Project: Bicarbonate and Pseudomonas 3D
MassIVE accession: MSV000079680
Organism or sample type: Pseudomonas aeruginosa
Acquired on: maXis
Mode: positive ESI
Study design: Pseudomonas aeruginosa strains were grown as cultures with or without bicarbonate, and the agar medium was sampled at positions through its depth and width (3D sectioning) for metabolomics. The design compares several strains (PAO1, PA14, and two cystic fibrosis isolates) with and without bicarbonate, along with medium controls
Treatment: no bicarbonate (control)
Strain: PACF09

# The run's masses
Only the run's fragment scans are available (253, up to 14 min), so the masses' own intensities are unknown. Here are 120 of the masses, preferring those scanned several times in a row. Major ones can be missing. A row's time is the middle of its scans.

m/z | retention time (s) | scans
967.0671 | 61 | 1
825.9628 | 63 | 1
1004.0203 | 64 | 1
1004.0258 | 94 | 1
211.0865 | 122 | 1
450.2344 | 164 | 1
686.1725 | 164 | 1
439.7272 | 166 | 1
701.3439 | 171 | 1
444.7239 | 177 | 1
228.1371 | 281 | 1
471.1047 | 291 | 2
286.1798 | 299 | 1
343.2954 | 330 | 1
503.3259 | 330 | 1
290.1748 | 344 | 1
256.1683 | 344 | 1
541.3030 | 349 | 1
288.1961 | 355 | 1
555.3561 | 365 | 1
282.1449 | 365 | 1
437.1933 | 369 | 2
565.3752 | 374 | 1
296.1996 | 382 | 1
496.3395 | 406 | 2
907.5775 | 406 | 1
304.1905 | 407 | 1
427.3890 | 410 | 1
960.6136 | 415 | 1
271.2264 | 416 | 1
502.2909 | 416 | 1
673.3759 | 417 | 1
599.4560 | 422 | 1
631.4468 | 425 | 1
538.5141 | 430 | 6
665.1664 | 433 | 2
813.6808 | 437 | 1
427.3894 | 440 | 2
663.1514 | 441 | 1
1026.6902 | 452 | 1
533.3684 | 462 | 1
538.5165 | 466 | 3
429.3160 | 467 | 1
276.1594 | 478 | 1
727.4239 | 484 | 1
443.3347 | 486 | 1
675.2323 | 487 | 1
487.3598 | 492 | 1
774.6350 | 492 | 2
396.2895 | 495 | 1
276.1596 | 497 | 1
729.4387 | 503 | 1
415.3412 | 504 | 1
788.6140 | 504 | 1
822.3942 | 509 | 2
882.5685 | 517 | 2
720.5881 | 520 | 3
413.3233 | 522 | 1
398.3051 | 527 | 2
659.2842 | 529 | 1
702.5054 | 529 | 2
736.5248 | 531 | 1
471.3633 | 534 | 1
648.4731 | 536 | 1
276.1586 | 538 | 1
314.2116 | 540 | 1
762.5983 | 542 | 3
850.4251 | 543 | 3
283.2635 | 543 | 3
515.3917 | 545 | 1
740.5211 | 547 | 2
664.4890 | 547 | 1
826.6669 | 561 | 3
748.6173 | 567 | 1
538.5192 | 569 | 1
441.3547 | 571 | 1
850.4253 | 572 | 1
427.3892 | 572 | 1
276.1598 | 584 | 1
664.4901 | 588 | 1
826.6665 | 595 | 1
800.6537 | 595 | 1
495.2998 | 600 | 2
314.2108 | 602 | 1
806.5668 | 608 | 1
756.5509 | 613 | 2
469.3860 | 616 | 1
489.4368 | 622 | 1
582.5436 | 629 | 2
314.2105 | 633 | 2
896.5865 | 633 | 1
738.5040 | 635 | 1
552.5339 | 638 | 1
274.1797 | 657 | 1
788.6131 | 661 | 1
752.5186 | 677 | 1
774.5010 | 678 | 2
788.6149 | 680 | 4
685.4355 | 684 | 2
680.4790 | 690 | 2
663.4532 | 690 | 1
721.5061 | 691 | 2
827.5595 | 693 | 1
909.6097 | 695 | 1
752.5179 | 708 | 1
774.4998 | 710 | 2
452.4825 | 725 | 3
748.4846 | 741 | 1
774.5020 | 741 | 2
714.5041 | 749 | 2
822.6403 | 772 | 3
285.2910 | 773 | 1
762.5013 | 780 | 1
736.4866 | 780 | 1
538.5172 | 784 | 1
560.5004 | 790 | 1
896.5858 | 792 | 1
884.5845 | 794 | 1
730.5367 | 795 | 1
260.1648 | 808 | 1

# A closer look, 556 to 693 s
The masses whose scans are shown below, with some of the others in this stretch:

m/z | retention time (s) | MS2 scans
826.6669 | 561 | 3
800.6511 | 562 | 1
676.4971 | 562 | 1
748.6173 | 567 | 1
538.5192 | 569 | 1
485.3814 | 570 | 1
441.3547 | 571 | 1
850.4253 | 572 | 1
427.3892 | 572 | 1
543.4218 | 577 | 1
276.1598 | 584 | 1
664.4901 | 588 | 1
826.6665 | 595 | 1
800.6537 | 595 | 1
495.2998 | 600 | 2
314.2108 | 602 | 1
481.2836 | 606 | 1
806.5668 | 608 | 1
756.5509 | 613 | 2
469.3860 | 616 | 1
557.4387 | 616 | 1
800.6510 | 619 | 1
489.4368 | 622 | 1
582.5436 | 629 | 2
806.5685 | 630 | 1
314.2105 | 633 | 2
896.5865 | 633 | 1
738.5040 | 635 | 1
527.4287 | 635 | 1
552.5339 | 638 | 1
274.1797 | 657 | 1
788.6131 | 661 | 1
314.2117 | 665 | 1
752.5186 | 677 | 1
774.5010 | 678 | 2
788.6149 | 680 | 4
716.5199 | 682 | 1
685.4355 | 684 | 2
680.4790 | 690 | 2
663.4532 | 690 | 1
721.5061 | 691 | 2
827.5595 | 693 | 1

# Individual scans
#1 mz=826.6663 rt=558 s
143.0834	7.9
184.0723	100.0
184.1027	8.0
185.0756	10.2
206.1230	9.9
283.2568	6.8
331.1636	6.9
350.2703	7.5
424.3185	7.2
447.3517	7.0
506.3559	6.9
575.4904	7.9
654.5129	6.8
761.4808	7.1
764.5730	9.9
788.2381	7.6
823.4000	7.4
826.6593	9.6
ether phosphatidylcholine; PC O-40:3; C48H92NO7P; [M+H]+.
Annotated peaks: 826.6593: C48H93NO7P+ precursor; 506.3559: C26H53NO6P+; 350.2703: C21H36NO3+; 184.0723: C5H15NO4P+

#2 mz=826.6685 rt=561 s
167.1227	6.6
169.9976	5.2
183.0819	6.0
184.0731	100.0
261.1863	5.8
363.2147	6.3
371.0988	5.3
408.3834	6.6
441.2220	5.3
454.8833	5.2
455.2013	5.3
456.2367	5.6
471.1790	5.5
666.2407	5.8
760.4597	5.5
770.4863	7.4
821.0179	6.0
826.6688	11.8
[M+H]+ of PC O-40:3, C48H92NO7P (rule-based lipid annotation).
Annotated peaks: 826.6688: C48H93NO7P+ precursor; 408.3834: C26H50NO2+; 261.1863: C17H25O2+; 184.0731: C5H15NO4P+

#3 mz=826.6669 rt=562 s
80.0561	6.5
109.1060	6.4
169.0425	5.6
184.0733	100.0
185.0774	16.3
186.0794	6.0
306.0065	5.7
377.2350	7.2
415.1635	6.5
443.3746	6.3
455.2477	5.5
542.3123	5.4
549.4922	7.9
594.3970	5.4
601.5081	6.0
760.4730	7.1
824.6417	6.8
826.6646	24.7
Ion formula probably C48H93NO7P+.
Annotated peaks: 826.6646: C48H93NO7P+ precursor; 184.0733: C5H15NO4P+

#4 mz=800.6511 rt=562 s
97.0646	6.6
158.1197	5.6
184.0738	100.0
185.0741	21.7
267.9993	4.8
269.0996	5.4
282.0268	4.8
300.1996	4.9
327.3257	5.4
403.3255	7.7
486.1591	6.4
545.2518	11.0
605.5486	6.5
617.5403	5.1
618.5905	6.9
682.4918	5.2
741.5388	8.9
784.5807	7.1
Likely the lipid PC O-38:2 (C46H90NO7P, [M+H]+).
Annotated peaks: 618.5905: C37H81NO3P+; 605.5486: C39H73O4+; 327.3257: C21H43O2+; 184.0738: C5H15NO4P+; 97.0646: C6H9O+

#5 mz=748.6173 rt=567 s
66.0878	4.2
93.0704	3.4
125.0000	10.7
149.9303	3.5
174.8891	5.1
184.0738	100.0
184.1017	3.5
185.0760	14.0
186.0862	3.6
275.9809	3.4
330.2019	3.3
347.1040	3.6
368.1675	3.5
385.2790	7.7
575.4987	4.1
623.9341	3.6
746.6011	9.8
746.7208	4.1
Level 3: PC O-34:0 | C42H86NO7P | [M+H]+.
Annotated peaks: 184.0738: C5H15NO4P+; 125.0000: C2H6O4P+

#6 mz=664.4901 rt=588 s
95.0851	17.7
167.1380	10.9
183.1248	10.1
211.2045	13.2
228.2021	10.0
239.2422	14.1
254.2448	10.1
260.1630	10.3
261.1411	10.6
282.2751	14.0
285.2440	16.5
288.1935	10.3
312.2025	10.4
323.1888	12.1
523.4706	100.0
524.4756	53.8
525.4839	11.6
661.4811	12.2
[M+H]+ of PE 30:0, C35H70NO8P (rule-based lipid annotation).
Annotated peaks: 525.4839: C33H65O4+; 523.4706: C33H63O4+; 288.1935: C18H26NO2+; 260.1630: C16H22NO2+; 211.2045: C14H27O+; 95.0851: C7H11+

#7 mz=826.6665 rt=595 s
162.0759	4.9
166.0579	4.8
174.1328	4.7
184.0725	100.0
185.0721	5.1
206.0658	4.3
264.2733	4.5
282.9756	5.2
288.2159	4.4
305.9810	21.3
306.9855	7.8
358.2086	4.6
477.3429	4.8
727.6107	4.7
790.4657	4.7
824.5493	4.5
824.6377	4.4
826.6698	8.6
[M+H]+ of PC O-40:3, C48H92NO7P (rule-based lipid annotation).
Annotated peaks: 826.6698: C48H93NO7P+ precursor; 727.6107: C47H84O3P+; 288.2159: C15H30NO4+; 184.0725: C5H15NO4P+; 162.0759: C6H12NO4+

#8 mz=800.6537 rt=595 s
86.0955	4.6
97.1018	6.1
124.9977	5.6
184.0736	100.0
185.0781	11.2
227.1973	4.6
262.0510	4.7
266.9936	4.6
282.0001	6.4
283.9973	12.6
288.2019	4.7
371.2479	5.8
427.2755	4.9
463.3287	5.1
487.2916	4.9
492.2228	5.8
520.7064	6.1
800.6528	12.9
ether phosphatidylcholine; PC O-38:2; C46H90NO7P; [M+H]+.
Annotated peaks: 800.6528: C46H91NO7P+ precursor; 184.0736: C5H15NO4P+; 97.1018: C7H13+; 86.0955: C5H12N+

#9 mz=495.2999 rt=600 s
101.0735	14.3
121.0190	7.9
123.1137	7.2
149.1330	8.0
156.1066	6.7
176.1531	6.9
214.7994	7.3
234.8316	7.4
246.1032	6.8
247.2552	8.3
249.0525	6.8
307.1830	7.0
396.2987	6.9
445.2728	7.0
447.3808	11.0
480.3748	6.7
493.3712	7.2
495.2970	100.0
Ion formula probably C29H45NaO3P+. Another ion of the same compound would help confirm this.

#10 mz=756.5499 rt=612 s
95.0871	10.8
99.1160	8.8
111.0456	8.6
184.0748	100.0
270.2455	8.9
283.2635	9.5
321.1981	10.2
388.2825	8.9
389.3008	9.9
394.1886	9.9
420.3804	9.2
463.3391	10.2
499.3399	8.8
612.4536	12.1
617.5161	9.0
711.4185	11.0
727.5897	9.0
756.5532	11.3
Lipid: PC 34:3 (C42H78NO8P, [M+H]+).
Annotated peaks: 756.5532: C42H79NO8P+ precursor; 617.5161: C39H69O5+; 612.4536: C35H65O6P+•; 499.3399: C24H52O8P+; 463.3391: C28H47O5+; 420.3804: C27H50NO2+; 388.2825: C24H38NO3+; 283.2635: C18H35O2+; 184.0748: C12H10NO+; 99.1160: C7H15+

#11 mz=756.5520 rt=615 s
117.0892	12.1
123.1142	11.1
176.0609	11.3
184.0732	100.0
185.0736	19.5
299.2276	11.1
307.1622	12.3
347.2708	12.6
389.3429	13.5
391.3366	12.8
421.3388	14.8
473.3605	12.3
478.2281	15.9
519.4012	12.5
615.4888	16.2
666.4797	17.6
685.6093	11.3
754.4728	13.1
phosphatidylcholine; PC 34:3; C42H78NO8P; [M+H]+.
Annotated peaks: 666.4797: C38H69NO6P+; 615.4888: C39H68O3P+; 519.4012: C32H55O5+; 473.3605: C30H49O4+; 391.3366: C29H43+; 389.3429: C26H45O2+; 184.0732: C5H15NO4P+

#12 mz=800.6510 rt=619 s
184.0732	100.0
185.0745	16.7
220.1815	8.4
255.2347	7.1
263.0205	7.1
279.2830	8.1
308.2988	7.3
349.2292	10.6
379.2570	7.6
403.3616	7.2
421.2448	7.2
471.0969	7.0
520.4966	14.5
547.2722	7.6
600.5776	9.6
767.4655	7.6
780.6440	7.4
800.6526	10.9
Level 3: PC O-38:2 | C46H90NO7P | [M+H]+.
Annotated peaks: 800.6526: C46H91NO7P+ precursor; 184.0732: C5H15NO4P+

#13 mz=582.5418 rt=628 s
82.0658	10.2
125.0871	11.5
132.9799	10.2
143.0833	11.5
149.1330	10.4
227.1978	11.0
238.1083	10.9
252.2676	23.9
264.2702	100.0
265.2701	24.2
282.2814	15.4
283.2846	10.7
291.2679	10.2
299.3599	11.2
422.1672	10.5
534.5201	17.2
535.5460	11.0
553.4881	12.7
Tentatively the lipid Cer 36:1;O3 (C36H71NO4, [M+H]+).
Annotated peaks: 534.5201: C35H68NO2+; 291.2679: C20H35O+; 264.2702: C18H34N+; 252.2676: C17H34N+; 149.1330: C11H17+; 82.0658: C5H8N+

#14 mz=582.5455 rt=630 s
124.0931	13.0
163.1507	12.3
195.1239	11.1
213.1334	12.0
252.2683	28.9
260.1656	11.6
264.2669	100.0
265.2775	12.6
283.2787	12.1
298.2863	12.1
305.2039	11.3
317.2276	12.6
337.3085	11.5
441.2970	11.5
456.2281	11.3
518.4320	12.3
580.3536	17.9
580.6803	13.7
Ion formula probably C36H72NO4+.

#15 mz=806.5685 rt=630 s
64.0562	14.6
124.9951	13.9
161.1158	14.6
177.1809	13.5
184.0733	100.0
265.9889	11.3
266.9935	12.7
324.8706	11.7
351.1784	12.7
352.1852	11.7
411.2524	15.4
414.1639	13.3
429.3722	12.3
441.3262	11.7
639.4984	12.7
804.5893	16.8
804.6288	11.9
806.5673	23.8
Likely the lipid PC 38:6 (C46H80NO8P, [M+H]+).
Annotated peaks: 806.5673: C46H81NO8P+ precursor; 429.3722: C29H49O2+; 352.1852: C15H31NO6P+; 184.0733: C5H15NO4P+; 161.1158: C8H17O3+

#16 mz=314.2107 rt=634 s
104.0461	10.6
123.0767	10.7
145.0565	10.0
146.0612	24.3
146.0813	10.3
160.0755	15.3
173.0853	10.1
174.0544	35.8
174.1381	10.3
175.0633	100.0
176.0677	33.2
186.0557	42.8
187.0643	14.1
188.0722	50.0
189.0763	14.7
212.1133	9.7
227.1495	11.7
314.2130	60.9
Ion formula probably C20H28NO2+. This scan alone may not settle the call.

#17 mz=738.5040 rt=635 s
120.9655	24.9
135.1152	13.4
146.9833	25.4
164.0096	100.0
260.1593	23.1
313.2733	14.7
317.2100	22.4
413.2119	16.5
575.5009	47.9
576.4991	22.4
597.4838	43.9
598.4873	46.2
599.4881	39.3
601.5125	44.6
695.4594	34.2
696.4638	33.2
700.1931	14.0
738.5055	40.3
Tentatively the lipid PE 34:2 (C39H74NO8P, [M+Na]+).
Annotated peaks: 738.5055: C39H74NNaO8P+ precursor; 695.4594: C37H69NaO8P+; 601.5125: C37H70NaO4+; 597.4838: C37H66NaO4+; 313.2733: C19H37O3+; 146.9833: C4H4O4P+

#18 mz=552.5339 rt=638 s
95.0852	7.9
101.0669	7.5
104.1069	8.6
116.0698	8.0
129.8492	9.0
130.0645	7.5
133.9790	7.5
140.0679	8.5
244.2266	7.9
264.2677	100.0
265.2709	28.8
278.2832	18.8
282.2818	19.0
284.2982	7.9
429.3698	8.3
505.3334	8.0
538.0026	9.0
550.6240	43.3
Level 3: Cer 18:1;O2/17:0 | C35H69NO3 | [M+H]+.
Annotated peaks: 278.2832: C19H36N+; 264.2677: C18H34N+; 244.2266: C14H30NO2+; 116.0698: C5H10NO2+; 95.0852: C7H11+

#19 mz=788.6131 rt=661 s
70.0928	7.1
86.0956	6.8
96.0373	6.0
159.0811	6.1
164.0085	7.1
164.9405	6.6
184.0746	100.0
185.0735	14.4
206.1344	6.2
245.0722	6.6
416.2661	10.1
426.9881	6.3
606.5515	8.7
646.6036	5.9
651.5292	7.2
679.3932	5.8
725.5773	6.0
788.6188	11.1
Fragments are those of a phosphatidylcholine. Mass fits PC 36:1, C44H86NO8P, as [M+H]+.
Annotated peaks: 788.6188: C44H87NO8P+ precursor; 159.0811: C11H11O+; 86.0956: C5H12N+

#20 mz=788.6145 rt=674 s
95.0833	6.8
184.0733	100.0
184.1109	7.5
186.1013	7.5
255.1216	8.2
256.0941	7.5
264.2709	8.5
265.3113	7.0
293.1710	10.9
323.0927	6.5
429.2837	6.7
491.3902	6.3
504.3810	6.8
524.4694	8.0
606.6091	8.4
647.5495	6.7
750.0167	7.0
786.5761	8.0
phosphatidylcholine; PC 36:1; C44H86NO8P; [M+H]+.
Annotated peaks: 524.4694: C32H62NO4+; 504.3810: C27H55NO5P+; 256.0941: C8H19NO6P+; 255.1216: C13H19O5+; 184.0733: C5H15NO4P+

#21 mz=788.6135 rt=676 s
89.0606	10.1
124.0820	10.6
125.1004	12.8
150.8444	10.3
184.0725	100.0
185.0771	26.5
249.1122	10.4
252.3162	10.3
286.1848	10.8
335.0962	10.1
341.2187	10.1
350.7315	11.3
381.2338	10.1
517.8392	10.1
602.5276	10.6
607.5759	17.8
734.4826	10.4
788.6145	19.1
PC 36:1, C44H86NO8P, [M+H]+; phosphatidylcholine by its class-specific fragments.
Annotated peaks: 788.6145: C44H87NO8P+ precursor; 607.5759: C43H75O+; 602.5276: C35H73NO4P+; 249.1122: C14H17O4+; 184.0725: C5H15NO4P+

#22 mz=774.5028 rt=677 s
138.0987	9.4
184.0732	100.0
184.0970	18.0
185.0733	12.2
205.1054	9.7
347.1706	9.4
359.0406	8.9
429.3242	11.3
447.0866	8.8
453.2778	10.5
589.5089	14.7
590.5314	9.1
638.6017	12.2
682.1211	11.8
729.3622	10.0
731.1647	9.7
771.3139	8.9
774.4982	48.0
Fragments are those of a phosphatidylcholine. Mass fits PC 36:8, C44H72NO8P, as [M+H]+.
Annotated peaks: 774.4982: C44H73NO8P+ precursor; 590.5314: C41H68NO+; 453.2778: C25H42O5P+; 205.1054: C9H17O5+; 184.0970: C9H14NO3+; 184.0732: C5H15NO4P+

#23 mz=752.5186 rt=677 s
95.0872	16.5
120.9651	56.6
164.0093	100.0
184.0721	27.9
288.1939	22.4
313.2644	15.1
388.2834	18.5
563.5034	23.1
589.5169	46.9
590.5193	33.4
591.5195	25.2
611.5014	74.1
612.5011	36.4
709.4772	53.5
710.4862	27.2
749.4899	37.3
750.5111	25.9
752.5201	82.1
Ion formula probably C40H76NNaO8P+. Class: Glycerophospholipids.
Annotated peaks: 752.5201: C40H76NNaO8P+ precursor; 709.4772: C38H71NaO8P+; 612.5011: C39H66NO4+

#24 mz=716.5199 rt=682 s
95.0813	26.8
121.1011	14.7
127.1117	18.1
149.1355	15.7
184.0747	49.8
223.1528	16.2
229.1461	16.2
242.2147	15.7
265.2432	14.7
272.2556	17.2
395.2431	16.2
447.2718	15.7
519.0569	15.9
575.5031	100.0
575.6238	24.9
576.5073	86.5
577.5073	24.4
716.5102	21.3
Ion formula C39H75NO8P+; adduct and structure open. Class: Glycerophospholipids.
Annotated peaks: 576.5073: C33H71NO4P+; 575.5031: C37H67O4+; 229.1461: C15H19NO+•; 223.1528: C10H23O5+; 184.0747: C12H10NO+; 127.1117: C8H15O+; 121.1011: C9H13+

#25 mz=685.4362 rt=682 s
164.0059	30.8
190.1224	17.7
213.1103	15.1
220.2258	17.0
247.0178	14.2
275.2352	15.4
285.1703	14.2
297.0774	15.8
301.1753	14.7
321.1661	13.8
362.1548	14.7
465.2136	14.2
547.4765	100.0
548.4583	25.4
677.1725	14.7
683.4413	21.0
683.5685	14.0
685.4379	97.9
Ion formula probably C42H63NaO4P+. Another ion of the same compound would help confirm this. Some main peaks are unassigned, so the spectrum may be mixed.

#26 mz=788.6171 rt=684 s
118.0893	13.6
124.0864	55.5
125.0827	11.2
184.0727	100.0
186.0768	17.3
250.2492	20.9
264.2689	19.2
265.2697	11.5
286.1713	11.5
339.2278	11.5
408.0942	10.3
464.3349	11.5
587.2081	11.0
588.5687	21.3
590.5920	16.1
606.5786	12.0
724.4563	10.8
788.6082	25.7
phosphatidylcholine; PC 36:1; C44H86NO8P; [M+H]+.
Annotated peaks: 788.6082: C44H87NO8P+ precursor; 606.5786: C39H76NO3+; 588.5687: C39H74NO2+; 339.2278: C16H36O5P+; 264.2689: C18H34N+; 184.0727: C5H15NO4P+

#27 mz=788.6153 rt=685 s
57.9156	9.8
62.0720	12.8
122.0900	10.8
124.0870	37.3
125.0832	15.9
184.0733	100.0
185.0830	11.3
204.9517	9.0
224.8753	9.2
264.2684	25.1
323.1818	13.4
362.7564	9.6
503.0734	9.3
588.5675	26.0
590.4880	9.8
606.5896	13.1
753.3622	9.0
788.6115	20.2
phosphatidylcholine; PC 36:1; C44H86NO8P; [M+H]+.
Annotated peaks: 788.6115: C44H87NO8P+ precursor; 590.4880: C33H69NO5P+; 588.5675: C39H74NO2+; 264.2684: C18H34N+; 185.0830: C12H11NO+•; 184.0733: C5H15NO4P+

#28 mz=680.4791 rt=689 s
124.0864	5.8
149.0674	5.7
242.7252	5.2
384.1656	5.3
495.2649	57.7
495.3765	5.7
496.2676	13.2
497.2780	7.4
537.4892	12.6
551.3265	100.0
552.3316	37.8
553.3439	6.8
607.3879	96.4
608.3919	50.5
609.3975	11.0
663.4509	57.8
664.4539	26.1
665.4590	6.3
[M+NH4]+ of C42H63O4P, probably Tris(2,4-di-tert-butylphenyl)phosphate, CC(C)(C)c1ccc(OP(=O)(Oc2ccc(C(C)(C)C)cc2C(C)(C)C)Oc2ccc(C(C)(C)C)cc2C(C)(C)C)c(C(C)(C)C)c1.
Ranked candidates for C42H63O4P [M+NH4]+: Tris(2,4-di-tert-butylphenyl)phosphate, CC(C)(C)c1ccc(OP(=O)(Oc2ccc(C(C)(C)C)cc2C(C)(C)C)Oc2ccc(C(C)(C)C)cc2C(C)(C)C)c(C(C)(C)C)c1 (0.72); none of these (0.28)
Annotated peaks: 663.4509: C42H64O4P+; 607.3879: C38H56O4P+; 553.3439: C34H50O4P+; 551.3265: C34H48O4P+; 497.2780: C30H42O4P+; 495.2649: C30H40O4P+

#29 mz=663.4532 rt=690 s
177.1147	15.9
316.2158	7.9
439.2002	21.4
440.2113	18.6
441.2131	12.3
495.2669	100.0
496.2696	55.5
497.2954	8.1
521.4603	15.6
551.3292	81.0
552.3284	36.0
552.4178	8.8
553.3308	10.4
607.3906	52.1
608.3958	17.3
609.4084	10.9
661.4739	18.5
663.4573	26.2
Appears at about the same time as scan 28, and together they fit one molecule, C42H63O4P, as [M+NH4]+ there and [M+H]+ here. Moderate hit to Tris(2,4-di-tert-butylphenyl)phosphate, CC(C)(C)c1ccc(OP(=O)(Oc2ccc(C(C)(C)C)cc2C(C)(C)C)Oc2ccc(C(C)(C)C)cc2C(C)(C)C)c(C(C)(C)C)c1; C42H63O4P as [M+H]+. The formula is firmer than the structure. Compound class: Organic acids and derivatives / Organic phosphoric acids and derivatives.
Annotated peaks: 663.4573: C42H64O4P+ precursor; 607.3906: C38H56O4P+; 551.3292: C34H48O4P+; 496.2696: C30H41O4P+•; 495.2669: C30H40O4P+; 440.2113: C26H33O4P+•; 439.2002: C26H32O4P+

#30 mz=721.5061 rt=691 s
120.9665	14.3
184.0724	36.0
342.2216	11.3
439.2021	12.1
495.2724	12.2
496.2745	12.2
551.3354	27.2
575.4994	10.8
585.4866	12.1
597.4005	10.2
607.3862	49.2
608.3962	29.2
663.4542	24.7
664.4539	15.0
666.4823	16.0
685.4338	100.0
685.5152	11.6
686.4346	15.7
Ion formula probably C44H70N2O4P+. Another ion of the same compound would help confirm this.
Annotated peaks: 666.4823: C41H67N2O3P+•; 663.4542: C42H64O4P+; 607.3862: C38H56O4P+; 551.3354: C33H48N2O3P+; 496.2745: C30H41O4P+•; 495.2724: C29H40N2O3P+; 439.2021: C26H32O4P+; 342.2216: C25H28N+; 184.0724: C5H15NO4P+

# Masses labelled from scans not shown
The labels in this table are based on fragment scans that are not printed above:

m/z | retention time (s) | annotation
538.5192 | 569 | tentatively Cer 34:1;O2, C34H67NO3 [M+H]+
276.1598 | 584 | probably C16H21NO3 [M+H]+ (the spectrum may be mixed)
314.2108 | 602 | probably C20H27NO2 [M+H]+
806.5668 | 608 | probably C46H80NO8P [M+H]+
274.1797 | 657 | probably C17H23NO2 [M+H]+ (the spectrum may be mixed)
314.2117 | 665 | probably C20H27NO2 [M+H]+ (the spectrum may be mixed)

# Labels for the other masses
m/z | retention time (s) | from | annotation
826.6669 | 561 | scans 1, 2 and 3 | PC O-40:3, C48H92NO7P [M+H]+
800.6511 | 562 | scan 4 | likely PC O-38:2, C46H90NO7P [M+H]+
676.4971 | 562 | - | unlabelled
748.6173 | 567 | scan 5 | PC O-34:0, C42H86NO7P [M+H]+
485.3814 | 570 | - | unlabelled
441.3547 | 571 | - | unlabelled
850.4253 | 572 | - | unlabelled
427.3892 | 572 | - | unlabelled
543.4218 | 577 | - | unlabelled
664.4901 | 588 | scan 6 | PE 30:0, C35H70NO8P [M+H]+
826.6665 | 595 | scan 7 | PC O-40:3, C48H92NO7P [M+H]+
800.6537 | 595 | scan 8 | PC O-38:2, C46H90NO7P [M+H]+
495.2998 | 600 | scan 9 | tentatively C29H45NaO3P+
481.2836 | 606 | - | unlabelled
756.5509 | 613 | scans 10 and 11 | PC 34:3, C42H78NO8P [M+H]+
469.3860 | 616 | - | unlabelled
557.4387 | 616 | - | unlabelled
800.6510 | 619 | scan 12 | PC O-38:2, C46H90NO7P [M+H]+
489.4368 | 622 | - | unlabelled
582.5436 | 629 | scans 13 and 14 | tentatively Cer 36:1;O3, C36H71NO4 [M+H]+
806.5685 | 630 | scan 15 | likely PC 38:6, C46H80NO8P [M+H]+
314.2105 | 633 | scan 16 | tentatively C20H28NO2+
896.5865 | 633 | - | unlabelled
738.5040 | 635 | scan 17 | tentatively PE 34:2, C39H74NO8P [M+Na]+
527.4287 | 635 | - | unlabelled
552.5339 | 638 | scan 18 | Cer 18:1;O2/17:0, C35H69NO3 [M+H]+
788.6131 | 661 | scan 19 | PC 36:1, C44H86NO8P [M+H]+
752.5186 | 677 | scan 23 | tentatively C40H76NNaO8P+
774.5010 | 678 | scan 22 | PC 36:8, C44H72NO8P [M+H]+
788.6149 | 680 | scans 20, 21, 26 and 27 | PC 36:1, C44H86NO8P [M+H]+
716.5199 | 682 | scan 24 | C39H75NO8P+
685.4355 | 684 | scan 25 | tentatively C42H63NaO4P+ (the spectrum may be mixed)
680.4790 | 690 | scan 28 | likely Tris(2,4-di-tert-butylphenyl)phosphate, C42H63O4P [M+NH4]+, usually a lab contaminant
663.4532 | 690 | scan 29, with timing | probably [M+H]+ of the molecule that gives 680.4790 (likely Tris(2,4-di-tert-butylphenyl)phosphate), usually a lab contaminant
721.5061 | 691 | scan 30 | tentatively C44H70N2O4P+
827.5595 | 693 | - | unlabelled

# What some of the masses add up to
- At 690 s, 2 masses probably come from one molecule, likely Tris(2,4-di-tert-butylphenyl)phosphate (C42H63O4P), usually a lab contaminant: 680.4790 [M+NH4]+ and 663.4532 [M+H]+.